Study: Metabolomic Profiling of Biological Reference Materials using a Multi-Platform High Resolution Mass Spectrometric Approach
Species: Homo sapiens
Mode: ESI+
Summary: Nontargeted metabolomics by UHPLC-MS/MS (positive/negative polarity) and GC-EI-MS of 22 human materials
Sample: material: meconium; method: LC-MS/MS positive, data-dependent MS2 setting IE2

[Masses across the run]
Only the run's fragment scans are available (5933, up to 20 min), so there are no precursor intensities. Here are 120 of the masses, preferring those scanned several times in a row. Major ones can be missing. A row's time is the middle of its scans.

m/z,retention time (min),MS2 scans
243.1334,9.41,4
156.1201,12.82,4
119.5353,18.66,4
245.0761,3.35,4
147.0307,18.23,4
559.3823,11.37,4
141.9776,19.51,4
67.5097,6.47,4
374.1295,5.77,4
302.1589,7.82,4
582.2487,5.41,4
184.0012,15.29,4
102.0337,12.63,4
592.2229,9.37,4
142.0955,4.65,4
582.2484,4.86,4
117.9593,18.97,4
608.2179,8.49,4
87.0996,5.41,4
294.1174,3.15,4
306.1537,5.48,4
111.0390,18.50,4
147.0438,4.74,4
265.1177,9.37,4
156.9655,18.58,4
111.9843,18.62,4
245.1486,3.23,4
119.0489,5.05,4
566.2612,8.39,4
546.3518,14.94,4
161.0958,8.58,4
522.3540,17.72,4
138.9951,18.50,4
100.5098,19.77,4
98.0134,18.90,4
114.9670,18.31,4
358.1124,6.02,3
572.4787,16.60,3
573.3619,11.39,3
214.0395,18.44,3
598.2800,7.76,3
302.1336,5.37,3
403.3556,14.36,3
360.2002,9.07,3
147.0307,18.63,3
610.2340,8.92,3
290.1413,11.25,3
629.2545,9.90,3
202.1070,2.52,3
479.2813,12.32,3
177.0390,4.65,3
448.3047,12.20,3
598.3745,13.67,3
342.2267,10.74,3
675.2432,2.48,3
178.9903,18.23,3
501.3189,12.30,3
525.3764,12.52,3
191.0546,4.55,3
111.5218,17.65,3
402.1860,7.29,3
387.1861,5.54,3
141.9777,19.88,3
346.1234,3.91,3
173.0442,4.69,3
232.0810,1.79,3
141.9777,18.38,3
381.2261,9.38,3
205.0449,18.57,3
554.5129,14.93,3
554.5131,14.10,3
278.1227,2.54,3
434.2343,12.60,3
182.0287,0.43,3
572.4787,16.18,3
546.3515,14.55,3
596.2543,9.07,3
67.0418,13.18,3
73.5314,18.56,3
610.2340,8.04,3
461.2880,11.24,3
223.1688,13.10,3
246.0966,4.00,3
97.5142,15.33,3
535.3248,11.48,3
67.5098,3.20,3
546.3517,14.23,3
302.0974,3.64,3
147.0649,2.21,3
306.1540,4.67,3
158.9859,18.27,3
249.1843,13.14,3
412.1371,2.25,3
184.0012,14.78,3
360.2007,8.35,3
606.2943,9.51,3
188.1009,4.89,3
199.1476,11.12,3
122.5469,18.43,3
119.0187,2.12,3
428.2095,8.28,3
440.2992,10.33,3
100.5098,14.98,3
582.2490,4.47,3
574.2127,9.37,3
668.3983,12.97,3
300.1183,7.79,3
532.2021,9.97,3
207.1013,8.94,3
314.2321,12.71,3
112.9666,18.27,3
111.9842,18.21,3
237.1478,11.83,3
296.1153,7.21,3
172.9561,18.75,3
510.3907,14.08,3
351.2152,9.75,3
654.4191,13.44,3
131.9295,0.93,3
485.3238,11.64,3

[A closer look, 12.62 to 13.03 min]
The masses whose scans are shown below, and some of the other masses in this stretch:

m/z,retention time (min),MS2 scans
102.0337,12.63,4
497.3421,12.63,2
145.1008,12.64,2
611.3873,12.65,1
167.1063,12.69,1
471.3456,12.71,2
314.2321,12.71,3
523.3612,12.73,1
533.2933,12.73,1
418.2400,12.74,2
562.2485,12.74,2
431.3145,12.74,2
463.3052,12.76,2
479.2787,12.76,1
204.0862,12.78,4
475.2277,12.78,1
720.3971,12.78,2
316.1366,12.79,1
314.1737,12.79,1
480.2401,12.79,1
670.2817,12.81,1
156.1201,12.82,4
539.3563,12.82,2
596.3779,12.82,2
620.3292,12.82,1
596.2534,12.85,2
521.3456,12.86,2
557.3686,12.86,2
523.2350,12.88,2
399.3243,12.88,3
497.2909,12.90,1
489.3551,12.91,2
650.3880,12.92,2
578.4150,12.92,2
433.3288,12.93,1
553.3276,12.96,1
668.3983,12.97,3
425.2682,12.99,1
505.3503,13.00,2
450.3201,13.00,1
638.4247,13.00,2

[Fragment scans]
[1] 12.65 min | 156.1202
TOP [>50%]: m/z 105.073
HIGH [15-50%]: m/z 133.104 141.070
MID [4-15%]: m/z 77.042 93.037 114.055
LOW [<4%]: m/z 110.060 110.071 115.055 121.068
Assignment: Unknown.

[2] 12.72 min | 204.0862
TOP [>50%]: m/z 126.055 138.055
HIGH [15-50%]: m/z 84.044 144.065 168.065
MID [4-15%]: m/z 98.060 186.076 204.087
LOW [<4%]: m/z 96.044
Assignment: The ion is C8H14NO5+. Confidence 1.00. Class: Organooxygen compounds.
Annotated peaks:
- 84.044 C4H6NO+ (C4H8O4 lost)
- 98.060 C5H8NO+ (C3H6O4 lost)
- 126.055 C6H8NO2+ (C2H6O3 lost)
- 138.055 C7H8NO2+
- 144.065 C6H10NO3+ (C2H4O2 lost)
- 168.065 C8H10NO3+ (2 H2O lost)
- 186.076 C8H12NO4+ (H2O lost)
- 204.087 precursor

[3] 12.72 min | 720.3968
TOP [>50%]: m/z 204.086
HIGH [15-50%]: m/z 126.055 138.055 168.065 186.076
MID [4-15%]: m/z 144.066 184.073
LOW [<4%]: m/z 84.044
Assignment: Fragments with one fitting formula: 168.065 C8H10NO3+, 144.066 C6H10NO3+, 138.055 C7H8NO2+, 126.055 C6H8NO2+.

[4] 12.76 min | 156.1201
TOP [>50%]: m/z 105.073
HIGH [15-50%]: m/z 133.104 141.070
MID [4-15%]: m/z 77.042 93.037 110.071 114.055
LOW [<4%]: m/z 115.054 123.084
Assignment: Unknown.

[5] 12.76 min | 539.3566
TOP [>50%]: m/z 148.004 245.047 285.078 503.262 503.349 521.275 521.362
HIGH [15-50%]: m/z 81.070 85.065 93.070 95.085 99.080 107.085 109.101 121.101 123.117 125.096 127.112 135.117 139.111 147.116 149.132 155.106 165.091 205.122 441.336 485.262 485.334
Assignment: Fragments with one fitting formula: 155.106 C9H15O2+, 149.132 C11H17+, 147.116 C11H15+, 139.111 C9H15O+, 135.117 C10H15+, 127.112 C8H15O+, 125.096 C8H13O+, 123.117 C9H15+, 121.101 C9H13+, 109.101 C8H13+, 107.085 C8H11+, 99.080 C6H11O+, 95.085 C7H11+, 93.070 C7H9+, 85.065 C5H9O+, 81.070 C6H9+.

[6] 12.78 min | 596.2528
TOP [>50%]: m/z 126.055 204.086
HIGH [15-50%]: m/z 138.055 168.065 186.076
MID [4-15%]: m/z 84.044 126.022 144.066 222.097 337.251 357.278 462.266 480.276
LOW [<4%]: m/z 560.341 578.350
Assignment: Tentative composition C25H42NO15+. Confidence 0.81.
Annotated peaks:
- 84.044 C4H6NO+
- 126.055 C6H8NO2+
- 138.055 C7H8NO2+
- 144.066 C6H10NO3+
- 168.065 C8H10NO3+
- 186.076 C8H12NO4+
- 204.086 C8H14NO5+
- 222.097 C8H16NO6+

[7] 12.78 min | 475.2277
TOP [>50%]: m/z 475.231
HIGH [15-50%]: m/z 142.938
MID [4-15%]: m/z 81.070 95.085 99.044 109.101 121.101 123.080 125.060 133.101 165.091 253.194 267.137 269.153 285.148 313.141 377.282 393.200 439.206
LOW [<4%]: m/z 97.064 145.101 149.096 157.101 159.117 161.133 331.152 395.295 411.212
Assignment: Mass differences fit 2 H2O to 439.206, CH2O2 + H2O to 411.212. Fragments with one fitting formula: 161.133 C12H17+, 159.117 C12H15+, 157.101 C12H13+, 149.096 C10H13O+, 145.101 C11H13+, 133.101 C10H13+, 125.060 C7H9O2+, 123.080 C8H11O+, 121.101 C9H13+, 109.101 C8H13+, 99.044 C5H7O2+, 97.064 C6H9O+, 95.085 C7H11+, 81.070 C6H9+.

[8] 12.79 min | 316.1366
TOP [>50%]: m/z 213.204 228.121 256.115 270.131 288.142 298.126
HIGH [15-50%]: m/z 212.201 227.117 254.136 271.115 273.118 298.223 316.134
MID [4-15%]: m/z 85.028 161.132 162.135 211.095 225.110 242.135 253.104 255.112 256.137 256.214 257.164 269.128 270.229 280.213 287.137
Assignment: The ion is C17H19N2O4+. What was isolated is the M+1 isotope of that ion.

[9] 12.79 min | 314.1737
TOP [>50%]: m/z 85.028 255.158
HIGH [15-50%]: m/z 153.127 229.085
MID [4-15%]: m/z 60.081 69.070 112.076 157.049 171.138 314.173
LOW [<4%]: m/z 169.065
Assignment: Fragments with one fitting formula: 171.138 C10H19O2+, 153.127 C10H17O+, 112.076 C6H10NO+, 85.028 C4H5O2+, 60.081 C3H10N+. Commonly read as 85.028 (the acylcarnitine marker), though other structures fit.

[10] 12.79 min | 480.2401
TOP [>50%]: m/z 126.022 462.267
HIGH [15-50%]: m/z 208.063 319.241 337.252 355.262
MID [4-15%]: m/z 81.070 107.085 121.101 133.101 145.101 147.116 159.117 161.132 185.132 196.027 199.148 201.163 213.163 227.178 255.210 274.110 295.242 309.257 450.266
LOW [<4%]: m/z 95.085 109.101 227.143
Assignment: Fragments with one fitting formula: 161.132 C12H17+, 159.117 C12H15+, 147.116 C11H15+, 81.070 C6H9+.

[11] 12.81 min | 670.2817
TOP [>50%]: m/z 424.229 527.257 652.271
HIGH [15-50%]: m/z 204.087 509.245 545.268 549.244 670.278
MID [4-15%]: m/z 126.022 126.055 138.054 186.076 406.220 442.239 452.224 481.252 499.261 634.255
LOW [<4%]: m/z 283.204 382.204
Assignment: Mass differences fit H2O to 652.271. Fragments with one fitting formula: 126.055 C6H8NO2+. Candidate ion formulas, none certain: C39H44NO7S+ 0.11.

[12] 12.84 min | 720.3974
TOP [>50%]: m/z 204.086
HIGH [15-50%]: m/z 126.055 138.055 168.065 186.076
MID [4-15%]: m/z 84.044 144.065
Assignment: Fragments with one fitting formula: 168.065 C8H10NO3+, 144.065 C6H10NO3+, 138.055 C7H8NO2+, 126.055 C6H8NO2+.

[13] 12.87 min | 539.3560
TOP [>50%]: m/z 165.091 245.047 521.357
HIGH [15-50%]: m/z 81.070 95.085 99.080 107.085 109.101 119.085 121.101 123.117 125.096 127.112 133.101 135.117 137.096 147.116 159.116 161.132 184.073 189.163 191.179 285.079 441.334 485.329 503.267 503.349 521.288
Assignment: Tentative composition C30H51O8+. This ion alone may not settle the call. Confidence 0.60.
Annotated peaks:
- 81.070 C6H9+
- 95.085 C7H11+
- 99.080 C6H11O+
- 107.085 C8H11+
- 109.101 C8H13+
- 119.085 C9H11+
- 121.101 C9H13+
- 123.117 C9H15+
- 125.096 C8H13O+
- 127.112 C8H15O+
- 133.101 C10H13+
- 135.117 C10H15+
- 137.096 C9H13O+
- 147.116 C11H15+
- 159.116 C12H15+
- 161.132 C12H17+
- 165.091 C10H13O2+
- 189.163 C14H21+
- 191.179 C14H23+

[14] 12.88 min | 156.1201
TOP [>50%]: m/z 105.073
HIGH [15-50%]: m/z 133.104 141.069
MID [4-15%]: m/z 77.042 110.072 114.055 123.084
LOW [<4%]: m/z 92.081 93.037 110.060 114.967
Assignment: No confident match or formula.

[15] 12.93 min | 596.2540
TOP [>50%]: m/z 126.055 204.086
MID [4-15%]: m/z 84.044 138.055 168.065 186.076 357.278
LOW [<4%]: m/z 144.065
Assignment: Tentative composition C25H42NO15+. Confidence 0.81.
Annotated peaks:
- 84.044 C4H6NO+
- 126.055 C6H8NO2+
- 138.055 C7H8NO2+
- 168.065 C8H10NO3+
- 186.076 C8H12NO4+
- 204.086 C8H14NO5+

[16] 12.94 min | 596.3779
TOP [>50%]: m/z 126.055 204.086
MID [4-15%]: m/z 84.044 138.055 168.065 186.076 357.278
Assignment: [M+H]+ of C32H53NO9; a weak lead is CC(=O)NC1C(OC2CC3C4CCC(C(C)CCC(=O)O)C4(C)CCC3C3(C)CCC(O)CC23)OC(CO)C(O)C1O or something close to it. Confidence 0.52.
Candidates for C32H53NO9 [M+H]+, with the chance of each:
- 0.09 CC(=O)NC1C(OC2CC3C4CCC(C(C)CCC(=O)O)C4(C)CCC3C3(C)CCC(O)CC23)OC(CO)C(O)C1O
- 0.08 CC(=O)NC1C(OC2CCC3(C)C(C2)CC(O)C2C3CCC3(C)C(C(C)CCC(=O)O)CCC23)OC(CO)C(O)C1O
- 0.05 CC(=O)NC1C(OC2CC3CC(O)CCC3(C)C3CCC4(C)C(C(C)CCC(=O)O)CCC4C23)OC(CO)C(O)C1O
- 0.05 CC(=O)NC1C(OC2CCC3(C)C(CCC4C3CC(O)C3(C)C(C(C)CCC(=O)O)CCC43)C2)OC(CO)C(O)C1O
- 0.04 CC(=O)NC1C(OC2CCC3(C)C(C2)C(O)CC2C4CCC(C(C)CCC(=O)O)C4(C)CCC23)OC(CO)C(O)C1O
- 0.69 not listed
Annotated peaks:
- 84.044 C4H6NO+
- 126.055 C6H8NO2+
- 138.055 C7H8NO2+
- 168.065 C8H10NO3+
- 186.076 C8H12NO4+
- 204.086 C8H14NO5+
- 357.278 C24H37O2+

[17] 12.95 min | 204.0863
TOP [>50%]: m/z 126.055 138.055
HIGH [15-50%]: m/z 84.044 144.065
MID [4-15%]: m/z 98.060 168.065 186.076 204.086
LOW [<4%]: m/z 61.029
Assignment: The ion is C8H14NO5+. Confidence 1.00.
Annotated peaks:
- 84.044 C4H6NO+ (C4H8O4 lost)
- 98.060 C5H8NO+ (C3H6O4 lost)
- 126.055 C6H8NO2+ (C2H6O3 lost)
- 138.055 C7H8NO2+
- 144.065 C6H10NO3+ (C2H4O2 lost)
- 168.065 C8H10NO3+ (2 H2O lost)
- 186.076 C8H12NO4+ (H2O lost)
- 204.086 precursor

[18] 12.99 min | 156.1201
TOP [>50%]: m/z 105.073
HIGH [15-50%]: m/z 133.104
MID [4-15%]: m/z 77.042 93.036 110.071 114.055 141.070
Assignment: Not annotated.

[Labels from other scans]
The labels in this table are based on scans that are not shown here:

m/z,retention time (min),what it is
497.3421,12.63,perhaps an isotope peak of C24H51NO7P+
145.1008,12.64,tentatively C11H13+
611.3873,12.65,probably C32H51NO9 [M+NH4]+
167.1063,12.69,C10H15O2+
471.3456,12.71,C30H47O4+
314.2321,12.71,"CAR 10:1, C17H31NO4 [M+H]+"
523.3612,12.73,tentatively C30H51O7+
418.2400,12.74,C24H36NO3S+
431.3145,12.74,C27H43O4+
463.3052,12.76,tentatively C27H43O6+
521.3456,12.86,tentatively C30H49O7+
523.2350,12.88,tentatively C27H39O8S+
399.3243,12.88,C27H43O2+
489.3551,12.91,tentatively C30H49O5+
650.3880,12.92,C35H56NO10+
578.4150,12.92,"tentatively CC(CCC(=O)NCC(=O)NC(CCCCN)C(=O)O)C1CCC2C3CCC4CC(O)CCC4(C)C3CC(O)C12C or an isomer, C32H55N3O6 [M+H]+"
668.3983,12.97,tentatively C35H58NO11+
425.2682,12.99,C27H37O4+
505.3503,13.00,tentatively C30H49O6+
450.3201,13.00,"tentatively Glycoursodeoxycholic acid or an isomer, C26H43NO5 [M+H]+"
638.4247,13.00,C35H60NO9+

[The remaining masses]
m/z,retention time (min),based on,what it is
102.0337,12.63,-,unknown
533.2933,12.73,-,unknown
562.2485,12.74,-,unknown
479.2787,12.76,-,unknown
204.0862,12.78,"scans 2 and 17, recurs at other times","C8H14NO5+ (perhaps background, or a peak's tail)"
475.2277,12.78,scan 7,unknown
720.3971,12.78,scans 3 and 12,unknown
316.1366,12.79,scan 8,perhaps an isotope peak of C17H19N2O4+
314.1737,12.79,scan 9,unknown
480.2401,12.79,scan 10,unknown
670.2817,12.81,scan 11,unknown
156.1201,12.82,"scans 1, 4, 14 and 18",unknown
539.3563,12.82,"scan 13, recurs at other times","tentatively C30H51O8+ (perhaps background, or a peak's tail)"
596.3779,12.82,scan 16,"tentatively CC(=O)NC1C(OC2CC3C4CCC(C(C)CCC(=O)O)C4(C)CCC3C3(C)CCC(O)CC23)OC(CO)C(O)C1O or an isomer, C32H53NO9 [M+H]+"
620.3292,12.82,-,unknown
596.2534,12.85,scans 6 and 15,tentatively C25H42NO15+
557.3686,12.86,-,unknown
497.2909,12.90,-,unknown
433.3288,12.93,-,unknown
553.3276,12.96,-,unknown